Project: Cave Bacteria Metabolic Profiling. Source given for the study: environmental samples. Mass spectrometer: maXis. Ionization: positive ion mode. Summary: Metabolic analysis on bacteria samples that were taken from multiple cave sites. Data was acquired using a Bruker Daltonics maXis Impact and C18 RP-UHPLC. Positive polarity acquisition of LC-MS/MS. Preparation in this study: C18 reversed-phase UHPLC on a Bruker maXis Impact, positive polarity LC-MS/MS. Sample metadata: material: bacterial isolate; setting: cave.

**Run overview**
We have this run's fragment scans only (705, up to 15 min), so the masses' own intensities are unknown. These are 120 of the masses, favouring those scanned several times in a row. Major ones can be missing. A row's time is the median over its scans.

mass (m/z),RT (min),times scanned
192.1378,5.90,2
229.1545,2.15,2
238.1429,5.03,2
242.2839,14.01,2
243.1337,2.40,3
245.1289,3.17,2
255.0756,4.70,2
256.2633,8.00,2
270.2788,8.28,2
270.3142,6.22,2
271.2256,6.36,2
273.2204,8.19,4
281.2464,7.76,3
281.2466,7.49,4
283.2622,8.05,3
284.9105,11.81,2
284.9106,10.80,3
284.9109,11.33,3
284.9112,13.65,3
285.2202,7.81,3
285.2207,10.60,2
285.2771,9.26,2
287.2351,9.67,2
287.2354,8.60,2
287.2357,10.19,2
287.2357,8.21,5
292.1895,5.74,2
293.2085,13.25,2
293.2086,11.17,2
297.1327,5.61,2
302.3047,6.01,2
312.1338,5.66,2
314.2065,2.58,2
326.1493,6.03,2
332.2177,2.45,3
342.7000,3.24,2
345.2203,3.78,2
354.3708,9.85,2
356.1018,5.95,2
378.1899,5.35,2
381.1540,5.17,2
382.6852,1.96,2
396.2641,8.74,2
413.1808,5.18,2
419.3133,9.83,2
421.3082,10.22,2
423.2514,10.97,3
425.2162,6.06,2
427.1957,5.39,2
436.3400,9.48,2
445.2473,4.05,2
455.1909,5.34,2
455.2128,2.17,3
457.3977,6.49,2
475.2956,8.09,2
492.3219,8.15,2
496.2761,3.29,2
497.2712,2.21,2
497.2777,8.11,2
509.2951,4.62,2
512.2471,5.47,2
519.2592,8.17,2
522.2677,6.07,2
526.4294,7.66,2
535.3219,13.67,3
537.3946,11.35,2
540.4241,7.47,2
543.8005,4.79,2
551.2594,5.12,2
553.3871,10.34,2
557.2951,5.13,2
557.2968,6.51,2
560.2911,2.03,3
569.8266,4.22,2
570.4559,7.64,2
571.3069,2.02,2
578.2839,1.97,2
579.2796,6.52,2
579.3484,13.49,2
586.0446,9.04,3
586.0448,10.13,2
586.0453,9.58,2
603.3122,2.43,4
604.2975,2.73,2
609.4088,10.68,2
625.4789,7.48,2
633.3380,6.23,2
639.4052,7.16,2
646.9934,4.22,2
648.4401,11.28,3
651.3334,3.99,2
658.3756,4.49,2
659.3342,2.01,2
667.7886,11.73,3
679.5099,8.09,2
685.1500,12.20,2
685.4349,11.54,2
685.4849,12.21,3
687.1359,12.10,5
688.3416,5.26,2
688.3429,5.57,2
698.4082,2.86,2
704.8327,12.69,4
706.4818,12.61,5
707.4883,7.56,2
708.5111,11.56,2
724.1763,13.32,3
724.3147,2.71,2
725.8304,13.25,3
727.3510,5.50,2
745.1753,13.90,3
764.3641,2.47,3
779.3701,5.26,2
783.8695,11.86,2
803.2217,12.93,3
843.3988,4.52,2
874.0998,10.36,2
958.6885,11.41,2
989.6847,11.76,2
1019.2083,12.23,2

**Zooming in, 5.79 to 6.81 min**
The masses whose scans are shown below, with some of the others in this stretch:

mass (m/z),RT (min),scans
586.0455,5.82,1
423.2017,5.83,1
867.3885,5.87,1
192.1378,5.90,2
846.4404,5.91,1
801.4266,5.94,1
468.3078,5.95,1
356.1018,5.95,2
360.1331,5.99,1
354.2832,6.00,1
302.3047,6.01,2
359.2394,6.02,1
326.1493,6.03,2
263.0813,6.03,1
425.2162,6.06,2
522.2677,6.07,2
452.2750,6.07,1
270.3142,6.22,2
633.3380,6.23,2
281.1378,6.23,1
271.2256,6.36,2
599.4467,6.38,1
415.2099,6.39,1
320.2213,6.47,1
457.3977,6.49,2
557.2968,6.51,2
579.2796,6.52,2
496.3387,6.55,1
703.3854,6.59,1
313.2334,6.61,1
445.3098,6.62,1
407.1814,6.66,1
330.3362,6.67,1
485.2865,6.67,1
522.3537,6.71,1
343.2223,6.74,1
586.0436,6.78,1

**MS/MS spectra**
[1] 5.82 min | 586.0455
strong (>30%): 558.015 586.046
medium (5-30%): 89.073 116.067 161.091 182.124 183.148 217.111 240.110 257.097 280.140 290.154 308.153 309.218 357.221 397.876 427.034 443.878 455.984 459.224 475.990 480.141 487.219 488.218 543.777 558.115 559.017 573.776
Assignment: Neutral losses: C2H4 to 558.015. Low-mass fragments fit 89.073 C3H9N2O+. Candidate ion formulas, none certain: C15H23N3NaO16P2+, score 0.17. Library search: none.

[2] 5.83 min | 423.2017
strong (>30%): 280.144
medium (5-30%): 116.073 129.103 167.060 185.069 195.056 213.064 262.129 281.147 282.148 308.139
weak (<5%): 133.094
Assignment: [M+H]+ of C23H26N4O4; a weak lead is CC(C)CC(NC(=O)c1cc2c(cn1)[nH]c1ccccc12)C(=O)N1CCCC1C(=O)O or something close to it. Confidence 0.64. Likely class: Carboxylic acids and derivatives.
Annotated peaks:
116.073: C5H10NO2+
129.103: C6H13N2O+
167.060: C11H7N2+
185.069: C11H9N2O+
195.056: C12H7N2O+
280.144: C17H18N3O+ (C6H9NO3 lost)
308.139: C18H18N3O2+ (C5H9NO2 lost)

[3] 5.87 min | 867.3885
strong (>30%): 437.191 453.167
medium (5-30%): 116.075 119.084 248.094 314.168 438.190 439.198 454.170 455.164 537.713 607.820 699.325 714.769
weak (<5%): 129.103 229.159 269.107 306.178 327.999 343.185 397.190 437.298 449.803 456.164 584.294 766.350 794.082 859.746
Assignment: C46H52N8NaO8+; most likely C23H26N4O4 as [2M+Na]+. No structure assigned. This ion alone may not settle the call. Confidence 0.78.
Annotated peaks:
129.103: C6H13N2O+

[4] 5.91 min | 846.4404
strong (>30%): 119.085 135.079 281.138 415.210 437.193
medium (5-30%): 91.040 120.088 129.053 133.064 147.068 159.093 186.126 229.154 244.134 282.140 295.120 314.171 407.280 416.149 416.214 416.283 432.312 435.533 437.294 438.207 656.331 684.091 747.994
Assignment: Tentative composition C48H64NO12+. This ion alone may not settle the call. Confidence 0.68.
Annotated peaks:
91.040: C3H7O3+
119.085: C9H11+
129.053: C6H9O3+
133.064: C9H9O+
135.079: C9H11O+
186.126: C13H16N+
244.134: C15H18NO2+
281.138: C15H21O5+
407.280: C24H39O5+
416.283: C25H38NO4+
432.312: C26H42NO4+
438.207: C29H28NO3+

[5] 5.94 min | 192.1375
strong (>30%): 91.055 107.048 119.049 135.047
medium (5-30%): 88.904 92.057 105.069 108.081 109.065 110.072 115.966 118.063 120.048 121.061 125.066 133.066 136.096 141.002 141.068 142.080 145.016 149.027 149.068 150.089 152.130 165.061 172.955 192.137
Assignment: C12H18NO+; most likely C12H17NO as [M+H]+. No structure assigned. A better scan would help confirm this. Confidence 0.87.
Possible structures for C12H17NO [M+H]+ (probability):
DEET, CCN(CC)C(=O)c1cccc(C)c1: 0.23
something else: 0.77
Annotated peaks:
91.055: C7H7+ (C5H11NO lost)
105.069: C8H9+ (C4H9NO lost)
107.048: C7H7O+ (C5H11N lost)
108.081: C7H10N+ (C5H8O lost)
109.065: C7H9O+ (C5H9N lost)
118.063: C8H8N+ (C4H10O lost)
119.049: C8H7O+ (C4H11N lost)
133.066: C9H9O+ (C3H9N lost)
192.137: precursor

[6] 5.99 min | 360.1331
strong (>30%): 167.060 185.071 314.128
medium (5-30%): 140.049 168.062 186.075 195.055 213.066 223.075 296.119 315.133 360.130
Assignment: [M+H]+ of C21H17N3O3, probably O=C(NC(Cc1ccccc1)C(=O)O)c1nccc2c1[nH]c1ccccc12. Confidence 0.73.
Possible structures for C21H17N3O3 [M+H]+ (probability):
O=C(NC(Cc1ccccc1)C(=O)O)c1nccc2c1[nH]c1ccccc12: 0.73
O=C(NC(Cc1ccccc1)C(=O)O)c1cc2c(cn1)[nH]c1ccccc12: 0.06
something else: 0.21
Annotated peaks:
140.049: C10H6N+
167.060: C11H7N2+ (C10H11NO3 lost)
185.071: C11H9N2O+ (C10H9NO2 lost)
195.055: C12H7N2O+ (C9H11NO2 lost)
213.066: C12H9N2O2+ (C9H9NO lost)
223.075: C15H11O2+ (C6H7N3O lost)
296.119: C20H14N3+ (CH2O2 + H2O lost)
314.128: C20H16N3O+ (CH2O2 lost)

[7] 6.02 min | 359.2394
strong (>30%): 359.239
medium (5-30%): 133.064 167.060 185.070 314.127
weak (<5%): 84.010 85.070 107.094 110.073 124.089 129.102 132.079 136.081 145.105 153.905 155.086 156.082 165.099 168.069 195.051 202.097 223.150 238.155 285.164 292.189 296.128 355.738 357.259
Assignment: Formula: undetermined. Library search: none.

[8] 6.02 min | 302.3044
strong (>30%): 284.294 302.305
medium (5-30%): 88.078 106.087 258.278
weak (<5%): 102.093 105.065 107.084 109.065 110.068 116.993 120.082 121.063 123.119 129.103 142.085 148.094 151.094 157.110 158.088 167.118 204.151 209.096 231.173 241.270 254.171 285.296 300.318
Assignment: Tentative composition C18H40NO2+. Confidence 0.87.
Annotated peaks:
102.093: C5H12NO+
106.087: C4H12NO2+ (C14H28 lost)
258.278: C16H36NO+ (C2H4O lost)
284.294: C18H38NO+ (H2O lost)
302.305: precursor

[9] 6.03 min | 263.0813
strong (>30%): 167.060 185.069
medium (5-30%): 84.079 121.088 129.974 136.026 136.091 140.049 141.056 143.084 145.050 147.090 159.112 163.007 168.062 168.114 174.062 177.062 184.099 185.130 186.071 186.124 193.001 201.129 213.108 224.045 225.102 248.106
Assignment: Tentative composition C14H12N2NaO2+. A better scan would help confirm this.

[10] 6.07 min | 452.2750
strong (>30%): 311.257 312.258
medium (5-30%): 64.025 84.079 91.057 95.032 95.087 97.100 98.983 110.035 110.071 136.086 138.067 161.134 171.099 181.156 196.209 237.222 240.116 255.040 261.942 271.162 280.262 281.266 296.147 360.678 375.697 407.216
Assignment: Tentative composition C21H43NO7P+. Confidence 0.65.
Annotated peaks:
84.079: C5H10N+
95.087: C7H11+
97.100: C7H13+
98.983: H4O4P+
161.134: C12H17+
237.222: C16H29O+
280.262: C18H34NO+ (C3H9O6P lost)
311.257: C19H35O3+ (C2H8NO4P lost)
407.216: C19H36O7P+ (C2H7N lost)

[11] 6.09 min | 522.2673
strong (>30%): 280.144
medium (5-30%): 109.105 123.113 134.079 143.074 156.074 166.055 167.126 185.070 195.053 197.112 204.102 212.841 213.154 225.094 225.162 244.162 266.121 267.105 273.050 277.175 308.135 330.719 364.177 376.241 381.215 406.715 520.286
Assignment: Tentative composition C28H36N5O5+. A better scan would help confirm this. Confidence 0.64.
Annotated peaks:
185.070: C11H9N2O+
197.112: C6H17N2O5+
204.102: C12H14NO2+
225.094: C15H13O2+
273.050: C13H9N2O5+
277.175: C12H25N2O5+
280.144: C17H18N3O+
308.135: C13H18N5O4+
376.241: C24H30N3O+ (C4H6N2O4 lost)

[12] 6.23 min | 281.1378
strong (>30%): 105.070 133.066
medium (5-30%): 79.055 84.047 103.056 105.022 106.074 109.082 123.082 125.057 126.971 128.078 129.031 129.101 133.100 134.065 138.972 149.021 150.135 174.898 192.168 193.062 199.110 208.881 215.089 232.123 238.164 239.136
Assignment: Tentative composition C15H21O5+. Confidence 0.84.
Annotated peaks:
79.055: C6H7+
105.070: C8H9+ (C7H12O5 lost)
123.082: C8H11O+ (C7H10O4 lost)
133.066: C9H9O+ (C6H12O4 lost)
133.100: C10H13+ (C5H8O5 lost)
199.110: C14H15O+

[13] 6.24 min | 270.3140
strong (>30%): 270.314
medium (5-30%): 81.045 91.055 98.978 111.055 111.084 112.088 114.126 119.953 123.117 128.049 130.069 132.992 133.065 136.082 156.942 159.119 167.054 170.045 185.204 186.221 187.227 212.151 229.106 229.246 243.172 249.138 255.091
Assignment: Tentative composition C18H40N+.

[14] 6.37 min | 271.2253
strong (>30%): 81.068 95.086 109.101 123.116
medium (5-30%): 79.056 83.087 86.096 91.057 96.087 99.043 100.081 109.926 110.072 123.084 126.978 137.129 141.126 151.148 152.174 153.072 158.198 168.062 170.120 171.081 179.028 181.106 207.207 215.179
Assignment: Tentative composition C16H31O3+. A better scan would help confirm this. Confidence 0.83.
Annotated peaks:
79.056: C6H7+
81.068: C6H9+ (C10H22O3 lost)
83.087: C6H11+ (C10H20O3 lost)
95.086: C7H11+ (C9H20O3 lost)
99.043: C5H7O2+ (C11H24O lost)
109.101: C8H13+ (C8H18O3 lost)
123.116: C9H15+ (C7H16O3 lost)
141.126: C9H17O+ (C7H14O2 lost)
151.148: C11H19+ (C5H12O3 lost)

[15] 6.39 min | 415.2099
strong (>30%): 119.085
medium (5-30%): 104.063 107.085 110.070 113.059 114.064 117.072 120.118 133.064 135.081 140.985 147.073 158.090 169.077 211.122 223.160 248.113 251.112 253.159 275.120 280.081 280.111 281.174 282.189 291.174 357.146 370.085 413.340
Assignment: Ion formula C24H31O6+; adduct and structure open. A better scan would help confirm this. Confidence 0.92.
Possible structures for C24H30O6 [M+H]+ (probability):
Dimethyldibenzylidene sorbitol, Cc1ccc(C2OC3COC(c4ccc(C)c(C)c4)OC3C(C(O)CO)O2)cc1C: 0.07
CCc1ccc(C2OC3COC(c4ccc(CC)cc4)OC3C(C(O)CO)O2)cc1: 0.04
something else: 0.89
Annotated peaks:
107.085: C8H11+
113.059: C6H9O2+
117.072: C9H9+
119.085: C9H11+
133.064: C9H9O+
135.081: C9H11O+
253.159: C18H21O+ (C6H10O5 lost)
281.174: C16H25O4+ (C8H6O2 lost)
291.174: C21H23O+ (C3H8O5 lost)

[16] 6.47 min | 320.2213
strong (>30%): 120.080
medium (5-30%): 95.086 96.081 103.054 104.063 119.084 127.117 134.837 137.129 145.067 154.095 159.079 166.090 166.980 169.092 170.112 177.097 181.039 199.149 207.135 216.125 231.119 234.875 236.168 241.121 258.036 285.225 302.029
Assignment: [M+H]+ of C19H29NO3; probably Phe-C10:0, CCCCCCCCCC(=O)NC(Cc1ccccc1)C(=O)O or a near isomer. Confidence 0.75.
Possible structures for C19H29NO3 [M+H]+ (probability):
Phe-C10:0, CCCCCCCCCC(=O)NC(Cc1ccccc1)C(=O)O: 0.43
2-(3,7-dimethyloctanoylamino)-3-phenylpropanoic acid, CC(C)CCCC(C)CC(=O)NC(Cc1ccccc1)C(=O)O: 0.06
something else: 0.51
Annotated peaks:
95.086: C7H11+
96.081: C6H10N+
103.054: C8H7+
120.080: C8H10N+
145.067: C10H9O+ (C9H21NO2 lost)
159.079: C11H11O+ (C8H19NO2 lost)
199.149: C15H19+ (C4H11NO3 lost)

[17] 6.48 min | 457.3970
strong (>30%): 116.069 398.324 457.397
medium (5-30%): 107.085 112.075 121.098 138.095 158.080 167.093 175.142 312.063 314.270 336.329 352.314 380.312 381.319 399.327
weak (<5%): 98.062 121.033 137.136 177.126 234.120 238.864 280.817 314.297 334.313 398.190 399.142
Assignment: Neutral losses: C3H9N to 398.324. Low-mass fragments fit 116.069 C5H10NO2+. Candidate ion formulas, none certain: C26H53N2O4+, score 0.12. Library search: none.

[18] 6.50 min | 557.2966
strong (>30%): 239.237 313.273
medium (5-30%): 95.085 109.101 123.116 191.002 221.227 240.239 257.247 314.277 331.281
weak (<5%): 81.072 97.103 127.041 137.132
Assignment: A weak lead: SQMG 16:0, C25H48O11S, [M+H]+. Confidence 0.66.
Annotated peaks:
81.072: C6H9+
95.085: C7H11+
97.103: C7H13+
109.101: C8H13+
123.116: C9H15+
127.041: C6H7O3+
137.132: C10H17+
221.227: C16H29+
239.237: C16H31O+
257.247: C16H33O2+
313.273: C19H37O3+
331.281: C19H39O4+

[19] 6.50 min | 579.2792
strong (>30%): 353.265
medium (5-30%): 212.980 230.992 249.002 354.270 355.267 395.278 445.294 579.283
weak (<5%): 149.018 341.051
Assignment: Appears at about the same time as scan 18, and together they fit one molecule, C25H48O11S, as [M+H]+ there and [M+Na]+ here. Likely the lipid SQMG 16:0 (C25H48O11S, [M+Na]+). Confidence 0.72.

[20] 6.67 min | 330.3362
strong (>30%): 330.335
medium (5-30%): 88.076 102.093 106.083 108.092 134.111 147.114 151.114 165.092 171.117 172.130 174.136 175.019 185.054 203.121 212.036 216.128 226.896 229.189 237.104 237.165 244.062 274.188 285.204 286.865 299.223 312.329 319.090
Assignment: Tentative composition C20H44NO2+.

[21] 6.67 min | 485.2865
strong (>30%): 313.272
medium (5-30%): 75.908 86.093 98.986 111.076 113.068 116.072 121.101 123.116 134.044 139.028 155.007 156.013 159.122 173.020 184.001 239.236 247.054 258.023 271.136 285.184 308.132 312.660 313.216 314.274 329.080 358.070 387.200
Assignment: Likely the lipid LPG 16:0 (C22H45O9P, [M+H]+). Confidence 0.75.
Annotated peaks:
98.986: H4O4P+
121.101: C9H13+
123.116: C9H15+
173.020: C3H10O6P+
239.236: C16H31O+
285.184: C12H30O5P+
313.216: C14H34O5P+ (C8H12O4 lost)
313.272: C19H37O3+ (C3H9O6P lost)

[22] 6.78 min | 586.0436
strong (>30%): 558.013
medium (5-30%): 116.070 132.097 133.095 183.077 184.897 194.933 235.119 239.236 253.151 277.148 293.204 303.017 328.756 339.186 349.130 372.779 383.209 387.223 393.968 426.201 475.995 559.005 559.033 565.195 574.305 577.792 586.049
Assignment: Neutral losses: HCN to 559.033, C2H4 to 558.013. Low-mass fragments fit 116.070 C5H10NO2+. Formula: undetermined. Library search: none.

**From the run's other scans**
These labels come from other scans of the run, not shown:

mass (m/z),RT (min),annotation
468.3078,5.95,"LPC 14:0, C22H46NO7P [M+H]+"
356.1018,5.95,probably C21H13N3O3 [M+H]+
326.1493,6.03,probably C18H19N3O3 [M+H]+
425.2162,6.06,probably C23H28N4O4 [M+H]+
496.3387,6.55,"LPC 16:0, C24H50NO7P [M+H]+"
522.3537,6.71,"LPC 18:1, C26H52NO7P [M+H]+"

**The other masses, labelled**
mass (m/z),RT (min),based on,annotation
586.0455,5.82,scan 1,no label
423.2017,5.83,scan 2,"tentatively CC(C)CC(NC(=O)c1cc2c(cn1)[nH]c1ccccc12)C(=O)N1CCCC1C(=O)O or an isomer, C23H26N4O4 [M+H]+"
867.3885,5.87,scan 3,probably C23H26N4O4 [2M+Na]+
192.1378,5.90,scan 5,probably C12H17NO [M+H]+
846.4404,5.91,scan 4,tentatively C48H64NO12+
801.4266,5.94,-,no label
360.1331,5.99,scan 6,"likely O=C(NC(Cc1ccccc1)C(=O)O)c1nccc2c1[nH]c1ccccc12, C21H17N3O3 [M+H]+"
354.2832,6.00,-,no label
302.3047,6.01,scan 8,tentatively C18H40NO2+
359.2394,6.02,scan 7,no label
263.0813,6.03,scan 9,tentatively C14H12N2NaO2+
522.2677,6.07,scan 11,tentatively C28H36N5O5+
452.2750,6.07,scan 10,tentatively C21H43NO7P+
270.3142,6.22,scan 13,tentatively C18H40N+
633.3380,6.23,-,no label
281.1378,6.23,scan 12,tentatively C15H21O5+
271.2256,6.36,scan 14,tentatively C16H31O3+
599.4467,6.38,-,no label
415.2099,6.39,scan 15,probably C24H31O6+
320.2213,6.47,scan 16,"likely Phe-C10:0 or an isomer, C19H29NO3 [M+H]+"
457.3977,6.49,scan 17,no label
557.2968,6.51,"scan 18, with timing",probably [M+H]+ of the molecule that gives 579.2796 (likely SQMG 16:0)
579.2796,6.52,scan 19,"likely SQMG 16:0, C25H48O11S [M+Na]+"
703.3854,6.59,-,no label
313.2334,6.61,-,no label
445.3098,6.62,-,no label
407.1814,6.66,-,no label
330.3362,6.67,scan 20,tentatively C20H44NO2+
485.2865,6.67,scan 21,"likely LPG 16:0, C22H45O9P [M+H]+"
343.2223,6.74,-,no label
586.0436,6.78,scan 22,no label

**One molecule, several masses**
- At 6.52 min, 2 masses probably come from one molecule, likely SQMG 16:0 (C25H48O11S): 579.2796 [M+Na]+ and 557.2968 [M+H]+.